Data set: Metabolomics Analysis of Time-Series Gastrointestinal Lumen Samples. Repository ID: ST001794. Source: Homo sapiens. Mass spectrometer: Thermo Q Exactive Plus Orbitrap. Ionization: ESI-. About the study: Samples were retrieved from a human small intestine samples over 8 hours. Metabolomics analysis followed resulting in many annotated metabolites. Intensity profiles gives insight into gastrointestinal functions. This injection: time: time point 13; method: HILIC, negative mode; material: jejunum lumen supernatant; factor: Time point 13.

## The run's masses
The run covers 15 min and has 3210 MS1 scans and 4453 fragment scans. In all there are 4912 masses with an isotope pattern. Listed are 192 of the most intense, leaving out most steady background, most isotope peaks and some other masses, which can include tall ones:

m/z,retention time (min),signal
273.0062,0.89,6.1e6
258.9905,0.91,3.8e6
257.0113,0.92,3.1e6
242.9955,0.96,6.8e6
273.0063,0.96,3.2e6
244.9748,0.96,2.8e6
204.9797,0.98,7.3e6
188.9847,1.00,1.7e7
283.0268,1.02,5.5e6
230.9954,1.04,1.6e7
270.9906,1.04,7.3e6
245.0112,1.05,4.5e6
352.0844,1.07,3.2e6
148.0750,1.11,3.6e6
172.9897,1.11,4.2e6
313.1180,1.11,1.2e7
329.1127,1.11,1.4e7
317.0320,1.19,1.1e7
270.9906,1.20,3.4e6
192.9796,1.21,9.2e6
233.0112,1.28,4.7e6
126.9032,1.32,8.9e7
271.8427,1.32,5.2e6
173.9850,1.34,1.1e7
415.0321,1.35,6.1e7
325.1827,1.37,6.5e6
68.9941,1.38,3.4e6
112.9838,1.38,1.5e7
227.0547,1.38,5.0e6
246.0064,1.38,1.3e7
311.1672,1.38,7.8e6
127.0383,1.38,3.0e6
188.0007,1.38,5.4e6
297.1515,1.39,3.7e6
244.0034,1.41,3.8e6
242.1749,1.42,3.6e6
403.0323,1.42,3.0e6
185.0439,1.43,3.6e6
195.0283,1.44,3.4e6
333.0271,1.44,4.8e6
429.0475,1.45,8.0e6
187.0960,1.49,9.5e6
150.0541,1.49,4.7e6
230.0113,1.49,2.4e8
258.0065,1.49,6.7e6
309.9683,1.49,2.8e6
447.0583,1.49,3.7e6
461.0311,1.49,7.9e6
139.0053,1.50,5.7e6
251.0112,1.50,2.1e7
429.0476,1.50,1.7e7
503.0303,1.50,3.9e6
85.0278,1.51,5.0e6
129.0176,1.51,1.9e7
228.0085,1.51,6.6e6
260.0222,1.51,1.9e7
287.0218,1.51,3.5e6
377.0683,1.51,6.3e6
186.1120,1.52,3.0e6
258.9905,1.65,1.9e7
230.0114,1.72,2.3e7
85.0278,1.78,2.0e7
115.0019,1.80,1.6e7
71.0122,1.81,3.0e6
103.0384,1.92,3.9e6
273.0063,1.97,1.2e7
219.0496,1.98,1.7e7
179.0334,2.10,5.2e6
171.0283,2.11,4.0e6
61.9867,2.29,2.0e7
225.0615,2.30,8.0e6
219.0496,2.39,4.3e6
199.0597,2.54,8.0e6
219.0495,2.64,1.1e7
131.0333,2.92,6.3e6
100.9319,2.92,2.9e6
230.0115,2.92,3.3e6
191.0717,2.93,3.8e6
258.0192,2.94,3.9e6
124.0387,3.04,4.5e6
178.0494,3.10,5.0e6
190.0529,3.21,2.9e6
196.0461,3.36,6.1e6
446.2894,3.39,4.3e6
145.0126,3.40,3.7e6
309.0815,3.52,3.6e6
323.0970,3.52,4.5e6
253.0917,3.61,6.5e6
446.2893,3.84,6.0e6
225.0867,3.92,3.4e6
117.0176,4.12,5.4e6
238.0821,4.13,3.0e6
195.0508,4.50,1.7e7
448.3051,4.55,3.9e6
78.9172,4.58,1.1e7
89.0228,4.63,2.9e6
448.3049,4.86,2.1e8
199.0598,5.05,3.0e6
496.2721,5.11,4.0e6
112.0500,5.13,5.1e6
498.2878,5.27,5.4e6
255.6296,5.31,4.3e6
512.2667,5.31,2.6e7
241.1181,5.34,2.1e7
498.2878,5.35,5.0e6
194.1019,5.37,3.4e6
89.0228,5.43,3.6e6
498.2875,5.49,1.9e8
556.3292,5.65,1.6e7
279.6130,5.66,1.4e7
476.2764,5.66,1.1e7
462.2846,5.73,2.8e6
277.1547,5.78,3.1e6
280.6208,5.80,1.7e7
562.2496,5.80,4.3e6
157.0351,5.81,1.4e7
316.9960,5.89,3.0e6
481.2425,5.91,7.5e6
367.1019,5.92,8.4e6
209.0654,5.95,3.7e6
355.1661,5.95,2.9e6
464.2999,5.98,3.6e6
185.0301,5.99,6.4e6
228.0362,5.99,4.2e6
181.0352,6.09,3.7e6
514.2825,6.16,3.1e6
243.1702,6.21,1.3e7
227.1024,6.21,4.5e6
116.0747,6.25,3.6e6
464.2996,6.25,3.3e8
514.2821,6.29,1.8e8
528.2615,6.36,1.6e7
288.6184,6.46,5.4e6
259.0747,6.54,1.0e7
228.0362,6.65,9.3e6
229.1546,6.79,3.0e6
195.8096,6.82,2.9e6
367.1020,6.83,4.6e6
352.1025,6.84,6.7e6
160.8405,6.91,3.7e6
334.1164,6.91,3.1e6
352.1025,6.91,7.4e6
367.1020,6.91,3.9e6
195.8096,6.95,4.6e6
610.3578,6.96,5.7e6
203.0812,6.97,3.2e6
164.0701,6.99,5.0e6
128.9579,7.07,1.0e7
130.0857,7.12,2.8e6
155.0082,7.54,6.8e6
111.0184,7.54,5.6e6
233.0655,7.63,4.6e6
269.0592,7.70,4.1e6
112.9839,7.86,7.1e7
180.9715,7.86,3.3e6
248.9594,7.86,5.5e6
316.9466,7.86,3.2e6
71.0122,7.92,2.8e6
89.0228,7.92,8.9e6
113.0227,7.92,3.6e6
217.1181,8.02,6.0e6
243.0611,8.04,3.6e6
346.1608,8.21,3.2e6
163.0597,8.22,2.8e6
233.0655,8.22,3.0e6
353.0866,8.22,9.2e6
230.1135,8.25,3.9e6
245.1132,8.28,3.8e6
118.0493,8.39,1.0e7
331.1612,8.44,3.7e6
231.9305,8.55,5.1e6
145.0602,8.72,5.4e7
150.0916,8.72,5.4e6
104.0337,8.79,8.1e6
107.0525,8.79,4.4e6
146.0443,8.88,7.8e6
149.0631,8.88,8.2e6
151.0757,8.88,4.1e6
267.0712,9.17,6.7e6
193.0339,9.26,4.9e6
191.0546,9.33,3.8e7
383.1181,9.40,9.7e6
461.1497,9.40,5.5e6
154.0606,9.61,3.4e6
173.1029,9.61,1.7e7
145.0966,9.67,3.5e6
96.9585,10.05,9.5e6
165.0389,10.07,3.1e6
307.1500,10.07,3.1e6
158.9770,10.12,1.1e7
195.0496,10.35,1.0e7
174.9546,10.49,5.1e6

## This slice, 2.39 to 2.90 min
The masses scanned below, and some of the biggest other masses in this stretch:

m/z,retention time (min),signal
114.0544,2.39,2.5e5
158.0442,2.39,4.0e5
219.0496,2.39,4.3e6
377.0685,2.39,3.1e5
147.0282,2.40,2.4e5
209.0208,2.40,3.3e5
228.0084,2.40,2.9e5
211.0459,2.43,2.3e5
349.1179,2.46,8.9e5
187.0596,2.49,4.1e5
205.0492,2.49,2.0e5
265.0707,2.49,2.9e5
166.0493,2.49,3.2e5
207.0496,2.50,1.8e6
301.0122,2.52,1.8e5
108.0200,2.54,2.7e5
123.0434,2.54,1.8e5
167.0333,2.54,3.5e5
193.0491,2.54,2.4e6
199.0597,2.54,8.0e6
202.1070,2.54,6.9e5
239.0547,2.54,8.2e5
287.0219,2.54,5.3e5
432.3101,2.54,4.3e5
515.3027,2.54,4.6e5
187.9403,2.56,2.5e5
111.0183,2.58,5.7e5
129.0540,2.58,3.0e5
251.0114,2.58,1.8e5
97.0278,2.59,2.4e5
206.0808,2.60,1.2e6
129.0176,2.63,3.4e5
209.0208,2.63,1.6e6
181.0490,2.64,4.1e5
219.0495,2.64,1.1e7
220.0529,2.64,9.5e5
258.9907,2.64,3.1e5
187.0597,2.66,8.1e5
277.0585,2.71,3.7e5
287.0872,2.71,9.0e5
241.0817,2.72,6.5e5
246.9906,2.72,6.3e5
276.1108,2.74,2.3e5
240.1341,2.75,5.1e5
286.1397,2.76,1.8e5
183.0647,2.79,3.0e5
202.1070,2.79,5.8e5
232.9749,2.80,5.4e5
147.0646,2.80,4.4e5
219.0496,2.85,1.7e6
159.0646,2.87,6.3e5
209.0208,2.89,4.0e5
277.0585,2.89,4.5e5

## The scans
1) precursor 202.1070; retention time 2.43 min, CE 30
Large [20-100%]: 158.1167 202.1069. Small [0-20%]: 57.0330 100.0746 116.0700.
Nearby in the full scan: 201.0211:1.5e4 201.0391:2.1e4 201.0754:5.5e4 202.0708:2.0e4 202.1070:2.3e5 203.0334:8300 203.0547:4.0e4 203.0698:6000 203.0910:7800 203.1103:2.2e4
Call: C9H16NO4-; most likely C9H17NO4 as [M-H]-. No structure assigned. Confidence 0.89.
Peaks: 57.0330: C3H5O- loss of C6H11NO3; 100.0746: C5H10NO- loss of C4H6O3; 116.0700: C5H10NO2- loss of C4H6O2; 158.1167: C8H16NO2- loss of CO2; 202.1069: C9H16NO4- precursor
Candidates for C9H17NO4 [M-H]-, with the chance of each: Valiloxybate, CC(C)C(N)C(=O)OCCCC(=O)O, p=15%; 3-[3-carboxypropyl(methyl)amino]-2-methylpropanoic acid, CC(CN(C)CCCC(=O)O)C(=O)O, p=4%; none of these, p=81%

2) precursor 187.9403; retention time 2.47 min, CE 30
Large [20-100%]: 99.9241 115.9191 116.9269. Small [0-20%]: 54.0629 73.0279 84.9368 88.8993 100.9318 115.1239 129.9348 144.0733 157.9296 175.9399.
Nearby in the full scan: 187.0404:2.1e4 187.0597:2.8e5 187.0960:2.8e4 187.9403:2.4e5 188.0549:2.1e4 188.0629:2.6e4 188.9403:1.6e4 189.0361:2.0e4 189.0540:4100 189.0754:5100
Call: Reads as inorganic or metal-containing ion. Confidence 0.80.

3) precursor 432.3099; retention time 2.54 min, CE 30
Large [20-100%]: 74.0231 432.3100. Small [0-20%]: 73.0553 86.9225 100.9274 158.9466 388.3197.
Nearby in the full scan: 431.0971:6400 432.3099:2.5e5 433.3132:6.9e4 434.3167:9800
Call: Likely Glycolithocholic acid, CC(CCC(=O)NCC(=O)O)C1CCC2C3CCC4CC(O)CCC4(C)C3CCC12C or a close isomer (C26H43NO4, [M-H]-). Confidence 0.77.
Peaks: 74.0231: C2H4NO2-; 388.3197: C25H42NO2- loss of CO2; 432.3100: C26H42NO4- precursor
Candidates for C26H43NO4 [M-H]-, with the chance of each: Glycolithocholic acid, CC(CCC(=O)NCC(=O)O)C1CCC2C3CCC4CC(O)CCC4(C)C3CCC12C, p=49%; CC(CC(O)C(=O)NCC(=O)O)C1CCC2C3CCC4CCCCC4(C)C3CCC12C, p=4%; none of these, p=47%

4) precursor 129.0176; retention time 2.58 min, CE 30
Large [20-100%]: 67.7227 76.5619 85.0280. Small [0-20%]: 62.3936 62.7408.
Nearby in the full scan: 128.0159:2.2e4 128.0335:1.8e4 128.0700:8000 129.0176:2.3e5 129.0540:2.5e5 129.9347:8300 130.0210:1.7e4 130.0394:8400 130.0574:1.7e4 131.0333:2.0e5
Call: Best ion formula, uncertain: C5H5O4-. May be an in-source fragment. Confidence 0.69. The spectrum may be mixed.
Peaks: 85.0280: C4H5O2- loss of CO2

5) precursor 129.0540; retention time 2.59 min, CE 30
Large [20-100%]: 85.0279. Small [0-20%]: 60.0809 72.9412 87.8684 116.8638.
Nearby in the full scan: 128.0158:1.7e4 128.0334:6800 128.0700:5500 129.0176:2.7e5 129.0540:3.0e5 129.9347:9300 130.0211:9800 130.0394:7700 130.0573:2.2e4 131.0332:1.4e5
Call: Ranked ion formulas (unconfirmed): C6H9O3-, score 0.45. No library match.

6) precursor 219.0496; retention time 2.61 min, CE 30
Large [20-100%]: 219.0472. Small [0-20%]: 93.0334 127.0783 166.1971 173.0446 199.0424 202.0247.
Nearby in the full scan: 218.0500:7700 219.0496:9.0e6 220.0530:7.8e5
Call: The ion is C8H11O7-. A better scan would help confirm this.

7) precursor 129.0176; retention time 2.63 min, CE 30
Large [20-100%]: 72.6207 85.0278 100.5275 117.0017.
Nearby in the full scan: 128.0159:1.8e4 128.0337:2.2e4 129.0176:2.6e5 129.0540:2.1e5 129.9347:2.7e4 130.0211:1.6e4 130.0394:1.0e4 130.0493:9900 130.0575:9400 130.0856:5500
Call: Best ion formula, uncertain: C5H5O4-. May be an in-source fragment. Some main peaks are unassigned, so the spectrum may be mixed.

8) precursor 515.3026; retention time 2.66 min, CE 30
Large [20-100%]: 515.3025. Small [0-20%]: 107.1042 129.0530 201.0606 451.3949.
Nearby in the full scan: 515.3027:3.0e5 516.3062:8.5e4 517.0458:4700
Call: The ion is C27H47O7S-. A better scan would help confirm this.

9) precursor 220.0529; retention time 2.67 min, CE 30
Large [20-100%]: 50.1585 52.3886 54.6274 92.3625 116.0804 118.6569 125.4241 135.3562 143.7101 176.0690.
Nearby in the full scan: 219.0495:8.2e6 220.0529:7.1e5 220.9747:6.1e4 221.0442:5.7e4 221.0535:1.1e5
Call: Best ion formula, uncertain: C8H11O7-. The selected precursor is its M+1 isotope peak.

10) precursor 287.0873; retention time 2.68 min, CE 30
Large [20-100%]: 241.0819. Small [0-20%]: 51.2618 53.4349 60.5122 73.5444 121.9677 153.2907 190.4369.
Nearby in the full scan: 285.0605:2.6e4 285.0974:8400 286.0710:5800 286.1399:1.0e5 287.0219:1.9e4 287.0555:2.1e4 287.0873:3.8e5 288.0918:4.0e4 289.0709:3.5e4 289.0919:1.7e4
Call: Best ion formula, uncertain: C11H15N2O7-. A better scan would help confirm this. Confidence 0.75.
Peaks: 241.0819: C10H13N2O5- loss of CH2O2

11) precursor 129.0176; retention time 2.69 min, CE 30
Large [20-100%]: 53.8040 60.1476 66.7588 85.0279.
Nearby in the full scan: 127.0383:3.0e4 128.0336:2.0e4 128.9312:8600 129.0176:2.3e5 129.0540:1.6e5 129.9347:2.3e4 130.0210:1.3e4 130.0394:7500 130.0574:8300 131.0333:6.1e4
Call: The ion is C5H5O4-. May be an in-source fragment. Confidence 0.95.
Peaks: 85.0279: C4H5O2- loss of CO2

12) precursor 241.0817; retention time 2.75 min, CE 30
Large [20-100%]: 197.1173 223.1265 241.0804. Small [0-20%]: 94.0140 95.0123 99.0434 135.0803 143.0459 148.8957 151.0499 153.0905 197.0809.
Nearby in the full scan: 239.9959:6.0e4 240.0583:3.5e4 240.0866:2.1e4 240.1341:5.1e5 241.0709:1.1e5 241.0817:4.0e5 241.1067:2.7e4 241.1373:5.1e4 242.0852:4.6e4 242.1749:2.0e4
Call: Appears at about the same time as scan 10, and together they fit one molecule, C10H14N2O5, as [M+HCOO]- there and [M-H]- here. That would make the ion C10H13N2O5-.

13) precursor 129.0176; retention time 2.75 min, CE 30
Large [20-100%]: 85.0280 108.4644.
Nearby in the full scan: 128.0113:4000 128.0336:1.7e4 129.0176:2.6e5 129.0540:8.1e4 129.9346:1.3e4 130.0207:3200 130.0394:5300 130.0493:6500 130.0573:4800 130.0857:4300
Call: Best ion formula, uncertain: C5H5O4-. May be an in-source fragment. Confidence 0.81.
Peaks: 85.0280: C4H5O2- loss of CO2

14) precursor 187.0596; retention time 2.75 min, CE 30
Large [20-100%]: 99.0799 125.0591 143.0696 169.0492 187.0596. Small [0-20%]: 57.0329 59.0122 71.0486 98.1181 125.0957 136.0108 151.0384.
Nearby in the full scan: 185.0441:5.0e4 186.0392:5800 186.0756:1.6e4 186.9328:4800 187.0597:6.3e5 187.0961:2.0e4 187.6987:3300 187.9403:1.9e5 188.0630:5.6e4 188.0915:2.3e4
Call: The ion is C8H11O5-. Confidence 0.95.
Peaks: 59.0122: C2H3O2- loss of C6H8O3; 71.0486: C4H7O- loss of C4H4O4; 99.0799: C6H11O- loss of C2O4; 125.0591: C7H9O2- loss of CH2O3; 143.0696: C7H11O3- loss of CO2; 151.0384: C8H7O3- loss of 2 H2O; 169.0492: C8H9O4- loss of H2O; 187.0596: C8H11O5- precursor

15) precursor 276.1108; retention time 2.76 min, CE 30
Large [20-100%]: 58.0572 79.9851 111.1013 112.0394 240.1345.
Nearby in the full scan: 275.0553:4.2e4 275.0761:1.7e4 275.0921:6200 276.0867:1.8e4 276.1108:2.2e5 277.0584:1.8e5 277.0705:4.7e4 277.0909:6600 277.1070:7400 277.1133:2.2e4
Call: C11H19ClN3O3-; most likely C11H19N3O3 as [M+Cl]-. No structure assigned. Confidence 0.91. Class: Carboxylic acids and derivatives. Another ion of the same compound would help confirm this.
Peaks: 112.0394: C5H6NO2- loss of C6H13ClN2O; 240.1345: C11H18N3O3- loss of HCl

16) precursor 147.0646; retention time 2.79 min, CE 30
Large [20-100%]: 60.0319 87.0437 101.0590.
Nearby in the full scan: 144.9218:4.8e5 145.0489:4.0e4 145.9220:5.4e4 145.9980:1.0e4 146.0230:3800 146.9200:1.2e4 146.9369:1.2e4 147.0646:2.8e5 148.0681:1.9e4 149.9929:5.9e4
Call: Best ion formula, uncertain: C6H11O4-. Confidence 0.70.
Peaks: 87.0437: C4H7O2- loss of C2H4O2; 101.0590: C5H9O2- loss of CH2O2

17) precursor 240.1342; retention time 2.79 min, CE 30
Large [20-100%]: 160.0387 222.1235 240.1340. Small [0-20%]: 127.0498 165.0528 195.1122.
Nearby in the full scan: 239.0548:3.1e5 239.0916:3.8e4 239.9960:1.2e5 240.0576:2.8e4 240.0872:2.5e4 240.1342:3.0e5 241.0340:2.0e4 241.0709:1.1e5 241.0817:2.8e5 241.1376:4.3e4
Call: Appears at about the same time as scan 15, and the two masses fit one molecule, C11H19N3O3, as [M+Cl]- there and [M-H]- here. The ion is then C11H18N3O3-.
Peaks: 222.1235: C11H16N3O2- loss of H2O; 240.1340: C11H18N3O3- precursor

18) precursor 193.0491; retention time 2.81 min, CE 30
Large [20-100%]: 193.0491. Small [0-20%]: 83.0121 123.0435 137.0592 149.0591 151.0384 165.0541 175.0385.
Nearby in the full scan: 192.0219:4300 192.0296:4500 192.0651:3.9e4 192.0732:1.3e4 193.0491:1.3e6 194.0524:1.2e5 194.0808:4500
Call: Best ion formula, uncertain: C10H9O4-. Confidence 0.80.
Peaks: 83.0121: C4H3O2- loss of C6H6O2; 123.0435: C7H7O2- loss of C3H2O2; 137.0592: C8H9O2- loss of C2O2; 149.0591: C9H9O2- loss of CO2; 151.0384: C8H7O3- loss of C2H2O; 165.0541: C9H9O3- loss of CO; 175.0385: C10H7O3- loss of H2O; 193.0491: C10H9O4- precursor

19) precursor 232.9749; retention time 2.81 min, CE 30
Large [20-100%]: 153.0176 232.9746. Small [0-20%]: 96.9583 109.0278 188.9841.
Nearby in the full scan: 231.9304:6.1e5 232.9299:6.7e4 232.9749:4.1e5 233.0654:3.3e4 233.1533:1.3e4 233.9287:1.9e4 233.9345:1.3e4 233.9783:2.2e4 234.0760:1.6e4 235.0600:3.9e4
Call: C7H5O7S-; most likely C7H6O7S as [M-H]-. No structure assigned. Confidence 0.99. Class: Organic sulfuric acids and derivatives.
Peaks: 96.9583: HO4S- loss of C7H4O3; 109.0278: C6H5O2- loss of CO5S; 153.0176: C7H5O4- loss of SO3; 232.9746: C7H5O7S- precursor
Candidates for C7H6O7S [M-H]-, with the chance of each: 3,5-Dihydroxybenzoic acid sulfate, O=C(O)c1cc(O)cc(OS(=O)(=O)O)c1, p=15%; none of these, p=85%

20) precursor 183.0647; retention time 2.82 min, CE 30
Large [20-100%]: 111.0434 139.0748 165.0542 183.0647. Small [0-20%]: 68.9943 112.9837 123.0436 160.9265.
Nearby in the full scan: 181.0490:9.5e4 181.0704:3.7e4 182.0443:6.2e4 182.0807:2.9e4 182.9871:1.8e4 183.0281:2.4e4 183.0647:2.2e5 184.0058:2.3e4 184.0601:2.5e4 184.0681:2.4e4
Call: The ion is C9H11O4-. Confidence 0.91.
Peaks: 111.0434: C6H7O2- loss of C3H4O2; 123.0436: C7H7O2- loss of C2H4O2; 139.0748: C8H11O2- loss of CO2; 165.0542: C9H9O3- loss of H2O; 183.0647: C9H11O4- precursor

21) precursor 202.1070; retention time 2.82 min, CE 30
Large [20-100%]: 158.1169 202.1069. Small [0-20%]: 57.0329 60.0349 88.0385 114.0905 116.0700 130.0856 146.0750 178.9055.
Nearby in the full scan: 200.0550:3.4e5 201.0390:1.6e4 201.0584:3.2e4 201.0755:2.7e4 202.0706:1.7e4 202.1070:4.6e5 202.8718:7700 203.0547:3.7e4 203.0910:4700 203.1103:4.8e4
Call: C9H16NO4-; most likely C9H17NO4 as [M-H]-. No structure assigned. Confidence 0.94.
Peaks: 57.0329: C3H5O- loss of C6H11NO3; 88.0385: C3H6NO2- loss of C6H10O2; 114.0905: C6H12NO- loss of C3H4O3; 116.0700: C5H10NO2- loss of C4H6O2; 130.0856: C6H12NO2- loss of C3H4O2; 158.1169: C8H16NO2- loss of CO2; 202.1069: C9H16NO4- precursor

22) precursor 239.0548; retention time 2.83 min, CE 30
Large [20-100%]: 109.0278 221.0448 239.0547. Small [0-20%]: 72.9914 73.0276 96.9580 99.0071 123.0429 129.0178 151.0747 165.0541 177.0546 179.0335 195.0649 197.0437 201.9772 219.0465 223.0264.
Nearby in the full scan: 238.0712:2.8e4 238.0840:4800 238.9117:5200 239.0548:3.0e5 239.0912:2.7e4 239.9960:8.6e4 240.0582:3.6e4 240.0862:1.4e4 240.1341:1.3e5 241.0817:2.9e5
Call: The ion is C11H11O6-. Confidence 1.00.
Peaks: 72.9914: C2HO3- loss of C9H10O3; 73.0276: C3H5O2- loss of C8H6O4; 99.0071: C4H3O3- loss of C7H8O3; 109.0278: C6H5O2- loss of C5H6O4; 123.0429: C7H7O2- loss of C4H4O4; 129.0178: C5H5O4- loss of C6H6O2; 151.0747: C9H11O2- loss of C2O4; 165.0541: C9H9O3- loss of C2H2O3; 177.0546: C10H9O3- loss of CH2O3; 179.0335: C9H7O4- loss of C2H4O2; 195.0649: C10H11O4- loss of CO2; 197.0437: C9H9O5- loss of C2H2O; 221.0448: C11H9O5- loss of H2O; 239.0547: C11H11O6- precursor

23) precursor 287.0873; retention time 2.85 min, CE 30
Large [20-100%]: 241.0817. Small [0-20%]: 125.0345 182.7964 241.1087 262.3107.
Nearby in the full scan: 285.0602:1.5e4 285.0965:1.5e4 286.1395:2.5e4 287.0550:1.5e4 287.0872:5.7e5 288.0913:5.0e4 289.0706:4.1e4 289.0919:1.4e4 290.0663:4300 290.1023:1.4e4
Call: Best ion formula, uncertain: C11H15N2O7-. Confidence 0.52.
Peaks: 241.0817: C10H13N2O5- loss of CH2O2

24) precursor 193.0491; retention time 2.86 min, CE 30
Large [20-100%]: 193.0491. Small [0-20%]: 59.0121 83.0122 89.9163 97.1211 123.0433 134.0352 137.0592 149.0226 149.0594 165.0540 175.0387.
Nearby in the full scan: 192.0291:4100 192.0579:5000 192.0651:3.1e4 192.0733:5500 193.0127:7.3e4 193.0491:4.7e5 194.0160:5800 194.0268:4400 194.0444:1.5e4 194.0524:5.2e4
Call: Best ion formula, uncertain: C10H9O4-. Confidence 0.80.
Peaks: 59.0121: C2H3O2- loss of C8H6O2; 83.0122: C4H3O2- loss of C6H6O2; 123.0433: C7H7O2- loss of C3H2O2; 137.0592: C8H9O2- loss of C2O2; 149.0226: C8H5O3- loss of C2H4O; 149.0594: C9H9O2- loss of CO2; 165.0540: C9H9O3- loss of CO; 175.0387: C10H7O3- loss of H2O; 193.0491: C10H9O4- precursor

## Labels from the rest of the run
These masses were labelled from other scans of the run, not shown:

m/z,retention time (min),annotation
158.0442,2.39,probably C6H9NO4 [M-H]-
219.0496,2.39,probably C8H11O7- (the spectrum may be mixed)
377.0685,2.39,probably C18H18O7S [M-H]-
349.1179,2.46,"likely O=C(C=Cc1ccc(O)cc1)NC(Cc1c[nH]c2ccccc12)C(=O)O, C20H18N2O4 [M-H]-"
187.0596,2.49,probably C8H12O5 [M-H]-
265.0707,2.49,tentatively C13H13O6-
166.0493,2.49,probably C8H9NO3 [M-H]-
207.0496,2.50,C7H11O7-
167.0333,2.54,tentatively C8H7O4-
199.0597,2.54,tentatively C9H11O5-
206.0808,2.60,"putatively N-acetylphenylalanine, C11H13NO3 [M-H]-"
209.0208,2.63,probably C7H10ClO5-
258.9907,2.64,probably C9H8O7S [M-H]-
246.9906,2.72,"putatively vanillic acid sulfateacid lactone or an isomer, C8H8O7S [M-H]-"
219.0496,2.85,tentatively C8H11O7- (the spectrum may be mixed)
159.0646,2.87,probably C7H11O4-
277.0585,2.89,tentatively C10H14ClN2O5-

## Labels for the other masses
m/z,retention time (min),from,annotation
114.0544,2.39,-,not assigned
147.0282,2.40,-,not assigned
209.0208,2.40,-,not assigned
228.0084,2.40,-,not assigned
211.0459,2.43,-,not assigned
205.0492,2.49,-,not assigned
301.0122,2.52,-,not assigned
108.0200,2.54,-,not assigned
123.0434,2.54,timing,probably an in-source fragment of the molecule that gives 193.0491 (tentatively C10H9O4-)
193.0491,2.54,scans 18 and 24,tentatively C10H9O4-
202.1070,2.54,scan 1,probably C9H17NO4 [M-H]-
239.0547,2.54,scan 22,C11H11O6-
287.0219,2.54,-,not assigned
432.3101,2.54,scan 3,"likely Glycolithocholic acid or an isomer, C26H43NO4 [M-H]-"
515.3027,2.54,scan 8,probably C27H47O7S-
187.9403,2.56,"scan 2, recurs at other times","probably an inorganic or metal-containing ion (perhaps background, or a peak's tail)"
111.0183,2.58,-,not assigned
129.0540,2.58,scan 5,not assigned
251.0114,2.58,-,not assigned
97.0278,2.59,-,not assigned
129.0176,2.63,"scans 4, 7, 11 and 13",tentatively C5H5O4- (the spectrum may be mixed)
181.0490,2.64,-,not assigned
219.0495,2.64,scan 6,probably C8H11O7-
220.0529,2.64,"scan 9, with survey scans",probably an isotope peak of 219.0495
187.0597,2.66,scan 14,C8H11O5-
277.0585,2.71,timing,probably [M+Cl]- of the molecule that gives 287.0872 (tentatively C10H14N2O5)
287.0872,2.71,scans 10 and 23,"tentatively C11H15N2O7-, which with 241.0817 and 277.0585 fits [M+HCOO]- of C10H14N2O5"
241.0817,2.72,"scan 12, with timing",probably [M-H]- of the molecule that gives 287.0872 (tentatively C10H14N2O5)
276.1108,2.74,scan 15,probably C11H19N3O3 [M+Cl]-
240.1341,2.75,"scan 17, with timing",probably [M-H]- of the molecule that gives 276.1108 (C11H19N3O3)
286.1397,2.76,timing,probably [M+HCOO]- of the molecule that gives 276.1108 (C11H19N3O3)
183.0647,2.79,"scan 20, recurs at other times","C9H11O4- (perhaps background, or a peak's tail)"
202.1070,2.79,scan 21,probably C9H17NO4 [M-H]-
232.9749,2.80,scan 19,probably C7H6O7S [M-H]-
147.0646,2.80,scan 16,tentatively C6H11O4-
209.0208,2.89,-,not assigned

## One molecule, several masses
- At 2.71 min, 3 masses probably come from one molecule, C10H14N2O5: 287.0872 [M+HCOO]-, 241.0817 [M-H]- and 277.0585 [M+Cl]-.
- At 2.74 min, 3 masses probably come from one molecule, C11H19N3O3: 276.1108 [M+Cl]-, 240.1341 [M-H]- and 286.1397 [M+HCOO]-.